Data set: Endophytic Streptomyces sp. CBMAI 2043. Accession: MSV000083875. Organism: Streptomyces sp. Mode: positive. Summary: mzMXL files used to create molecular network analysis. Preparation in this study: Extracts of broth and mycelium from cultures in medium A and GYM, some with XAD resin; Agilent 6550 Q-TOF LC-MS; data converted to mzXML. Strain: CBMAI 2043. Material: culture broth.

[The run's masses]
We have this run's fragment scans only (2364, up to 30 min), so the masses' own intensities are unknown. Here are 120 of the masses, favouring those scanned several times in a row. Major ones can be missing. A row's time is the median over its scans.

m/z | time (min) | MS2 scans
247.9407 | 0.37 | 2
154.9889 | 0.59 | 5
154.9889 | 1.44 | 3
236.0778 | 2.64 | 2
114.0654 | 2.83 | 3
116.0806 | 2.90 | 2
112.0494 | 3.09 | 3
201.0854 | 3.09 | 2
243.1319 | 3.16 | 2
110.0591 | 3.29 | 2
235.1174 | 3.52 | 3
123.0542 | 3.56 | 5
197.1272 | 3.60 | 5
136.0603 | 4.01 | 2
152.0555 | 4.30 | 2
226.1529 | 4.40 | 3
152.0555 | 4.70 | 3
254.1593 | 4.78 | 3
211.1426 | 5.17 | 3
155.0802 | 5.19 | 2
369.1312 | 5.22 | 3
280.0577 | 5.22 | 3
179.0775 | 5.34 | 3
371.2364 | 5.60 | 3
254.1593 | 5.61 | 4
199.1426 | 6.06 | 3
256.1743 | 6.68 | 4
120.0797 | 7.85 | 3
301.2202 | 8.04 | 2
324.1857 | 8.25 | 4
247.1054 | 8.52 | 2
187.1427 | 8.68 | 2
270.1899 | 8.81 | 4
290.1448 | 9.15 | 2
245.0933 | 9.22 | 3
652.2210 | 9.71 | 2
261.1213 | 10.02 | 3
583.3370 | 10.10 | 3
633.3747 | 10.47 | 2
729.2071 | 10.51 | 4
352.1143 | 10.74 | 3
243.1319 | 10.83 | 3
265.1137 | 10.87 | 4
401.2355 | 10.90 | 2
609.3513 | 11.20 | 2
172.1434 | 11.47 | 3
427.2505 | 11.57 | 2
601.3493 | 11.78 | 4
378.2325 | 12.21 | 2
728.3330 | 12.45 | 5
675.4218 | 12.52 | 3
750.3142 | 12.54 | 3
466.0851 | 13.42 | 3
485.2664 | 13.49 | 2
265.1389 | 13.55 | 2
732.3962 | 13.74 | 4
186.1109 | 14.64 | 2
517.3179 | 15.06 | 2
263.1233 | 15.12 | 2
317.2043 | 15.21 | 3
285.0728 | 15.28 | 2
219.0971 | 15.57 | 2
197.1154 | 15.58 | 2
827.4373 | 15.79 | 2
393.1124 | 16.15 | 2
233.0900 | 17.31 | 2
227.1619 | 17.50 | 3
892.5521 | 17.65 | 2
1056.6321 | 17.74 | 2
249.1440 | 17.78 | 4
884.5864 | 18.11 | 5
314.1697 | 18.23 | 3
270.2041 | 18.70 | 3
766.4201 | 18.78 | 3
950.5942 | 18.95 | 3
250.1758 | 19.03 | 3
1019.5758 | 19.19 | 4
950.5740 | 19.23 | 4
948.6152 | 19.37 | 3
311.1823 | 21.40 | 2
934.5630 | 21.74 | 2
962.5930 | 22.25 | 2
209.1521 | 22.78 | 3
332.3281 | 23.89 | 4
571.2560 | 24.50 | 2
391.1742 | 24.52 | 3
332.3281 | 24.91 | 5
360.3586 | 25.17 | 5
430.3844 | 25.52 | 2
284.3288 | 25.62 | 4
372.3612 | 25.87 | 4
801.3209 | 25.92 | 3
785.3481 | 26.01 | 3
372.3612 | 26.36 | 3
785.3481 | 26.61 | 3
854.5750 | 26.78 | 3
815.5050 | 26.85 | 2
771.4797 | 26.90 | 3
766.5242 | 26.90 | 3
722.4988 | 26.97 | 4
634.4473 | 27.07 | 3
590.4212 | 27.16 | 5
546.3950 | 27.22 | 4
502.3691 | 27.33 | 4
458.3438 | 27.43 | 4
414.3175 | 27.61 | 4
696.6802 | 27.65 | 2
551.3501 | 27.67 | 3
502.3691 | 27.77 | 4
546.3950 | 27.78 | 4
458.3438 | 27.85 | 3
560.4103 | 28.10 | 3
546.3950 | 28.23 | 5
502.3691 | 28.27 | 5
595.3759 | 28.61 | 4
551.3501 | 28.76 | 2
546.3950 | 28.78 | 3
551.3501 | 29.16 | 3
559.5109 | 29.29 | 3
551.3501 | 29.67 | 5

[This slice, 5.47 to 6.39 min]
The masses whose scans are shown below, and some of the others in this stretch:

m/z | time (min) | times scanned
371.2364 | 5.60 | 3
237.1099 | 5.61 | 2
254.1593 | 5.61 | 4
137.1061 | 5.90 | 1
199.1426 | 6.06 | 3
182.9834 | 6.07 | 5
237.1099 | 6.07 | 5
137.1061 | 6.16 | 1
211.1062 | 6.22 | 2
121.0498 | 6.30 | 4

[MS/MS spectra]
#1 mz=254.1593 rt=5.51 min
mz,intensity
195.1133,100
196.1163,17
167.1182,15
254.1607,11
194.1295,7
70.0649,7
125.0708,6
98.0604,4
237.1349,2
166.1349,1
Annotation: The ion is C11H20N5O2+. Likely class: Carboxylic acids and derivatives.
Annotated peaks:
  70.0649 C4H8N+ loss of C7H12N4O2
  125.0708 C6H9N2O+ loss of C5H11N3O
  167.1182 C9H15N2O+ loss of C2H5N3O
  194.1295 C10H16N3O+ loss of CH4N2O
  195.1133 C10H15N2O2+ loss of CH5N3
  254.1607 C11H20N5O2+ (precursor)

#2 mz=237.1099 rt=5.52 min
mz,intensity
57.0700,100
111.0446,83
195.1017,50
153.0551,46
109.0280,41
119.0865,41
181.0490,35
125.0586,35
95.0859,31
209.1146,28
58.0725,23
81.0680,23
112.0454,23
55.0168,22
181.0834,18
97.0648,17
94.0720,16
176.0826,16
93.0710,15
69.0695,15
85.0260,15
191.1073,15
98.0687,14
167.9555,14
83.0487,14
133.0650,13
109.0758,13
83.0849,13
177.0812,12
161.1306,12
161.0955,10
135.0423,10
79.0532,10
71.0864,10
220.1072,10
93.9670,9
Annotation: The ion is C13H17O4+.
Annotated peaks:
  57.0700 C4H9+ loss of C9H8O4
  69.0695 C5H9+ loss of C8H8O4
  71.0864 C5H11+ loss of C8H6O4
  83.0487 C5H7O+ loss of C8H10O3
  83.0849 C6H11+ loss of C7H6O4
  93.0710 C7H9+ loss of C6H8O4
  95.0859 C7H11+ loss of C6H6O4
  97.0648 C6H9O+ loss of C7H8O3
  109.0280 C6H5O2+ loss of C7H12O2
  111.0446 C6H7O2+ loss of C7H10O2
  119.0865 C9H11+ loss of C4H6O4
  133.0650 C9H9O+ loss of C4H8O3
  153.0551 C8H9O3+ loss of C5H8O
  161.0955 C11H13O+ loss of C2H4O3
  176.0826 C11H12O2+•
  181.0490 C9H9O4+ loss of C4H8
  191.1073 C12H15O2+ loss of CH2O2
  195.1017 C11H15O3+ loss of C2H2O

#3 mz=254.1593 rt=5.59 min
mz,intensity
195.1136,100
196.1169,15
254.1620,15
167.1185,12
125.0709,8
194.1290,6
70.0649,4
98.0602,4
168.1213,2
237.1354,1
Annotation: C11H20N5O2+; most likely C11H19N5O2 as [M+H]+. No structure assigned. Likely class: Carboxylic acids and derivatives.
Annotated peaks:
  70.0649 C4H8N+ loss of C7H12N4O2
  98.0602 C5H8NO+ loss of C6H12N4O
  125.0709 C6H9N2O+ loss of C5H11N3O
  167.1185 C9H15N2O+ loss of C2H5N3O
  194.1290 C10H16N3O+ loss of CH4N2O
  195.1136 C10H15N2O2+ loss of CH5N3
  254.1620 C11H20N5O2+ (precursor)
Chance of each structure for C11H19N5O2 [M+H]+:
  Verpacamide A, NC(N)=NCCCC1NC(=O)C2CCCN2C1=O: 52%
  something else: 48%

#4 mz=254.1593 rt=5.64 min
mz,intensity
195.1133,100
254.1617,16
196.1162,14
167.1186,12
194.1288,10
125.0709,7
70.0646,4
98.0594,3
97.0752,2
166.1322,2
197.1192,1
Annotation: C11H20N5O2+; most likely C11H19N5O2 as [M+H]+. No structure assigned.
Annotated peaks:
  125.0709 C6H9N2O+ loss of C5H11N3O
  167.1186 C9H15N2O+ loss of C2H5N3O
  194.1288 C10H16N3O+ loss of CH4N2O
  195.1133 C10H15N2O2+ loss of CH5N3
  254.1617 C11H20N5O2+ (precursor)
Chance of each structure for C11H19N5O2 [M+H]+:
  Verpacamide A, NC(N)=NCCCC1NC(=O)C2CCCN2C1=O: 52%
  something else: 48%

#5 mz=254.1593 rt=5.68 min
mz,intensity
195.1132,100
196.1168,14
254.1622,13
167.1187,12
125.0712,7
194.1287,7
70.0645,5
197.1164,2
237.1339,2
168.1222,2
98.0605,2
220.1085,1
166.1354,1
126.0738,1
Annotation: C11H20N5O2+; most likely C11H19N5O2 as [M+H]+. No structure assigned.
Annotated peaks:
  70.0645 C4H8N+ loss of C7H12N4O2
  125.0712 C6H9N2O+ loss of C5H11N3O
  167.1187 C9H15N2O+ loss of C2H5N3O
  194.1287 C10H16N3O+ loss of CH4N2O
  195.1132 C10H15N2O2+ loss of CH5N3
  254.1622 C11H20N5O2+ (precursor)
Chance of each structure for C11H19N5O2 [M+H]+:
  Verpacamide A, NC(N)=NCCCC1NC(=O)C2CCCN2C1=O: 52%
  something else: 48%

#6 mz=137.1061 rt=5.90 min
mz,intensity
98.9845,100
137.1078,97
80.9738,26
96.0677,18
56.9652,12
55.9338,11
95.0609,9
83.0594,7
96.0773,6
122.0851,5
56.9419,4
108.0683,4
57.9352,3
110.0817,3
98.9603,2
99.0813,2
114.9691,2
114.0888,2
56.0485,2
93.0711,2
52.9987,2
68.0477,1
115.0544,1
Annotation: Tentative composition C8H13N2+. Much of the strong signal is not assigned to this ion.

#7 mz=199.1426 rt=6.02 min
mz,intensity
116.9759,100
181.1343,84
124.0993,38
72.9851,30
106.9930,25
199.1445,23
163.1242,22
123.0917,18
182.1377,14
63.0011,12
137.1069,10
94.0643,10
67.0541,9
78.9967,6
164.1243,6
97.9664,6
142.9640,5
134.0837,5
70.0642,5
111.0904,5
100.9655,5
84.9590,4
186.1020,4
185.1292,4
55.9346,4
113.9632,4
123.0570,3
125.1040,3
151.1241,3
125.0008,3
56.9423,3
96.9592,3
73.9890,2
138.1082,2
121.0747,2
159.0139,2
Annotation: C10H19N2O2+; most likely C10H18N2O2 as [M+H]+. No structure assigned.

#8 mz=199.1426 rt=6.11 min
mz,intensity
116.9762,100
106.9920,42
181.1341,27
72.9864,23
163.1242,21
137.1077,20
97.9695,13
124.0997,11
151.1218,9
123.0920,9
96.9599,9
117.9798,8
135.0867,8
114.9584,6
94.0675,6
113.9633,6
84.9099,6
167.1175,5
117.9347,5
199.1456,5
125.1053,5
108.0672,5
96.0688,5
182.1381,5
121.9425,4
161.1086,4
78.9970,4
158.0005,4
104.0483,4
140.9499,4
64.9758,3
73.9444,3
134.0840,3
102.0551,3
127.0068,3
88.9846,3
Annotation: C10H19N2O2+; most likely C10H18N2O2 as [M+H]+. No structure assigned. Much of the strong signal is not assigned to this ion.

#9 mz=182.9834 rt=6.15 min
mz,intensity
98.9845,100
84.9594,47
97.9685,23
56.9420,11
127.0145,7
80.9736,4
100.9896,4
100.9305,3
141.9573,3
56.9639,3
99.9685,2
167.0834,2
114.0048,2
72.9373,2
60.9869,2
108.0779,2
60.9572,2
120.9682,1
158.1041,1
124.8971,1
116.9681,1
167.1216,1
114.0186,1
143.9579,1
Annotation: Reads as inorganic or metal-containing ion.

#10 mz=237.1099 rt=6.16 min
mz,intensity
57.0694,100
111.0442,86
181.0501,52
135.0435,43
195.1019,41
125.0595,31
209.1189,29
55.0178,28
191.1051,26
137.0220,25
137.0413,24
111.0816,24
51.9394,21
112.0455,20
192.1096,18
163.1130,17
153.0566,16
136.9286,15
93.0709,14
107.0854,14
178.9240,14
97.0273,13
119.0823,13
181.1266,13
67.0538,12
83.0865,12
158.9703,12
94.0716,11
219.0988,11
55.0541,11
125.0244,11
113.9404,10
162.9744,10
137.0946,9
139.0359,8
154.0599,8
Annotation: The ion is C13H17O4+. This scan alone may not settle the call.
Annotated peaks:
  55.0178 C3H3O+ loss of C10H14O3
  55.0541 C4H7+ loss of C9H10O4
  57.0694 C4H9+ loss of C9H8O4
  67.0538 C5H7+ loss of C8H10O4
  83.0865 C6H11+ loss of C7H6O4
  93.0709 C7H9+ loss of C6H8O4
  107.0854 C8H11+ loss of C5H6O4
  111.0442 C6H7O2+ loss of C7H10O2
  125.0244 C6H5O3+ loss of C7H12O
  125.0595 C7H9O2+ loss of C6H8O2
  135.0435 C8H7O2+ loss of C5H10O2
  181.0501 C9H9O4+ loss of C4H8
  195.1019 C11H15O3+ loss of C2H2O

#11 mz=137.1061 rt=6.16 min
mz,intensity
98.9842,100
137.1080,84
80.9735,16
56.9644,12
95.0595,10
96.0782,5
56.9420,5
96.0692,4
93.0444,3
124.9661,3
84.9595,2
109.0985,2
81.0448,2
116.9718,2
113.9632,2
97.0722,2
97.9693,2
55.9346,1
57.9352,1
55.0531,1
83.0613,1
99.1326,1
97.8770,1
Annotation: Tentative composition C8H13N2+. Much of the strong signal is not assigned to this ion.

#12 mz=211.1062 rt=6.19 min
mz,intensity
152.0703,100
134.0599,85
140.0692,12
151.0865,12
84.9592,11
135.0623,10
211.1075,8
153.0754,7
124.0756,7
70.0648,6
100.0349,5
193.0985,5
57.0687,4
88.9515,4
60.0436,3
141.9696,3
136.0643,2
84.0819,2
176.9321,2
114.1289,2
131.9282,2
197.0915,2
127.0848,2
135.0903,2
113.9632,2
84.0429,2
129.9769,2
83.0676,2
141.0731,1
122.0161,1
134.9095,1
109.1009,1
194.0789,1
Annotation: Tentatively CC(=O)NCc1c(CO)cnc(C)c1O (C10H14N2O3, [M+H]+).
Annotated peaks:
  70.0648 C4H8N+ loss of C6H7NO3
  124.0756 C7H10NO+ loss of C3H5NO2
  134.0599 C8H8NO+ loss of C2H7NO2
  151.0865 C8H11N2O+ loss of C2H4O2
  152.0703 C8H10NO2+ loss of C2H5NO
  211.1075 C10H15N2O3+ (precursor)
Chance of each structure for C10H14N2O3 [M+H]+:
  CC(=O)NCc1c(CO)cnc(C)c1O: 62%
  CC(=O)NCc1c(C)cc(C)n(O)c1=O: 4%
  CC(=O)OCc1cnc(C)c(O)c1CN: 4%
  something else: 30%

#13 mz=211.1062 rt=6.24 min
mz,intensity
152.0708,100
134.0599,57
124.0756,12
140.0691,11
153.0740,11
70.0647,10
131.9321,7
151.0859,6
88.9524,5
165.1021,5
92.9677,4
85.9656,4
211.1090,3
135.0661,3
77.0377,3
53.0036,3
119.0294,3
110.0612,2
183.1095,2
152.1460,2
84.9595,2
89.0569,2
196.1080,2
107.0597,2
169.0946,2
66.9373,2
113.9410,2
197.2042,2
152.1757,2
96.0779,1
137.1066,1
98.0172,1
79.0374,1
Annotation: Tentative composition C10H15N2O3+. This scan alone may not settle the call.
Annotated peaks:
  70.0647 C4H8N+ loss of C6H7NO3
  124.0756 C7H10NO+ loss of C3H5NO2
  134.0599 C8H8NO+ loss of C2H7NO2
  151.0859 C8H11N2O+ loss of C2H4O2
  152.0708 C8H10NO2+ loss of C2H5NO
  165.1021 C9H13N2O+ loss of CH2O2
  211.1090 C10H15N2O3+ (precursor)

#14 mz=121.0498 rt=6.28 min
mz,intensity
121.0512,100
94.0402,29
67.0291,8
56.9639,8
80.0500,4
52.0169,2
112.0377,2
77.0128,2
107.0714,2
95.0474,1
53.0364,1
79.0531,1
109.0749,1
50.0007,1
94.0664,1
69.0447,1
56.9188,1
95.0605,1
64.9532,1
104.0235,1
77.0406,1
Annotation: Tentatively Purine, c1ncc2nc[nH]c2n1 (C5H4N4, [M+H]+).
Annotated peaks:
  67.0291 C3H3N2+ loss of C2H2N2
  77.0128 C4HN2+ loss of CH4N2
  94.0402 C4H4N3+ loss of HCN
  121.0512 C5H5N4+ (precursor)
Chance of each structure for C5H4N4 [M+H]+:
  Purine, c1ncc2nc[nH]c2n1: 70%
  2,4,7,8-tetrazabicyclo[4.2.1]nona-1(8),2,4,6(9)-tetraene, C1=NC=Nc2cc1[nH]n2: 3%
  something else: 27%

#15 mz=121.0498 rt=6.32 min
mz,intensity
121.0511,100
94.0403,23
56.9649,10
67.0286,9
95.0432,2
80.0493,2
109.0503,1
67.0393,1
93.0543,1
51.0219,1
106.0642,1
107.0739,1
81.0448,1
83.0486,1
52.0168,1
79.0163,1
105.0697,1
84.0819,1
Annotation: Tentatively Purine, c1ncc2nc[nH]c2n1 (C5H4N4, [M+H]+).
Annotated peaks:
  67.0286 C3H3N2+ loss of C2H2N2
  81.0448 C4H5N2+ loss of CN2
  94.0403 C4H4N3+ loss of HCN
  121.0511 C5H5N4+ (precursor)
Chance of each structure for C5H4N4 [M+H]+:
  Purine, c1ncc2nc[nH]c2n1: 70%
  2,4,7,8-tetrazabicyclo[4.2.1]nona-1(8),2,4,6(9)-tetraene, C1=NC=Nc2cc1[nH]n2: 3%
  something else: 27%

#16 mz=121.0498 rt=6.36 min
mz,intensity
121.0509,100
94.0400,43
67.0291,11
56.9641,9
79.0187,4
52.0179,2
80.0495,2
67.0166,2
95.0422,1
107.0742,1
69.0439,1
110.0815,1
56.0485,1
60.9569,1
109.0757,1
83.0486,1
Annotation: Likely Purine, c1ncc2nc[nH]c2n1 (C5H4N4, [M+H]+).
Annotated peaks:
  52.0179 C3H2N+ loss of C2H3N3
  67.0291 C3H3N2+ loss of C2H2N2
  94.0400 C4H4N3+ loss of HCN
  121.0509 C5H5N4+ (precursor)
Chance of each structure for C5H4N4 [M+H]+:
  Purine, c1ncc2nc[nH]c2n1: 70%
  2,4,7,8-tetrazabicyclo[4.2.1]nona-1(8),2,4,6(9)-tetraene, C1=NC=Nc2cc1[nH]n2: 3%
  something else: 27%

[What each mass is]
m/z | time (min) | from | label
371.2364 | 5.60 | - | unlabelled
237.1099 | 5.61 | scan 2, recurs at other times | C13H17O4+ (perhaps background, or a peak's tail)
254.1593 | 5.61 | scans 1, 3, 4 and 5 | probably C11H19N5O2 [M+H]+
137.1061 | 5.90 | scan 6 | tentatively C8H13N2+ (the spectrum may be mixed)
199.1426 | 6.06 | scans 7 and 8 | probably C10H18N2O2 [M+H]+
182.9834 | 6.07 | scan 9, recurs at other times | probably an inorganic or metal-containing ion (perhaps background, or a peak's tail)
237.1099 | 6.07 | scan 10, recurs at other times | probably C13H17O4+ (perhaps background, or a peak's tail)
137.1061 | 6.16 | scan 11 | tentatively C8H13N2+ (the spectrum may be mixed)
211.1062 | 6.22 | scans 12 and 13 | tentatively CC(=O)NCc1c(CO)cnc(C)c1O, C10H14N2O3 [M+H]+
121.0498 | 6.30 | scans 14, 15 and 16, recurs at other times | likely Purine, C5H4N4 [M+H]+ (perhaps background, or a peak's tail)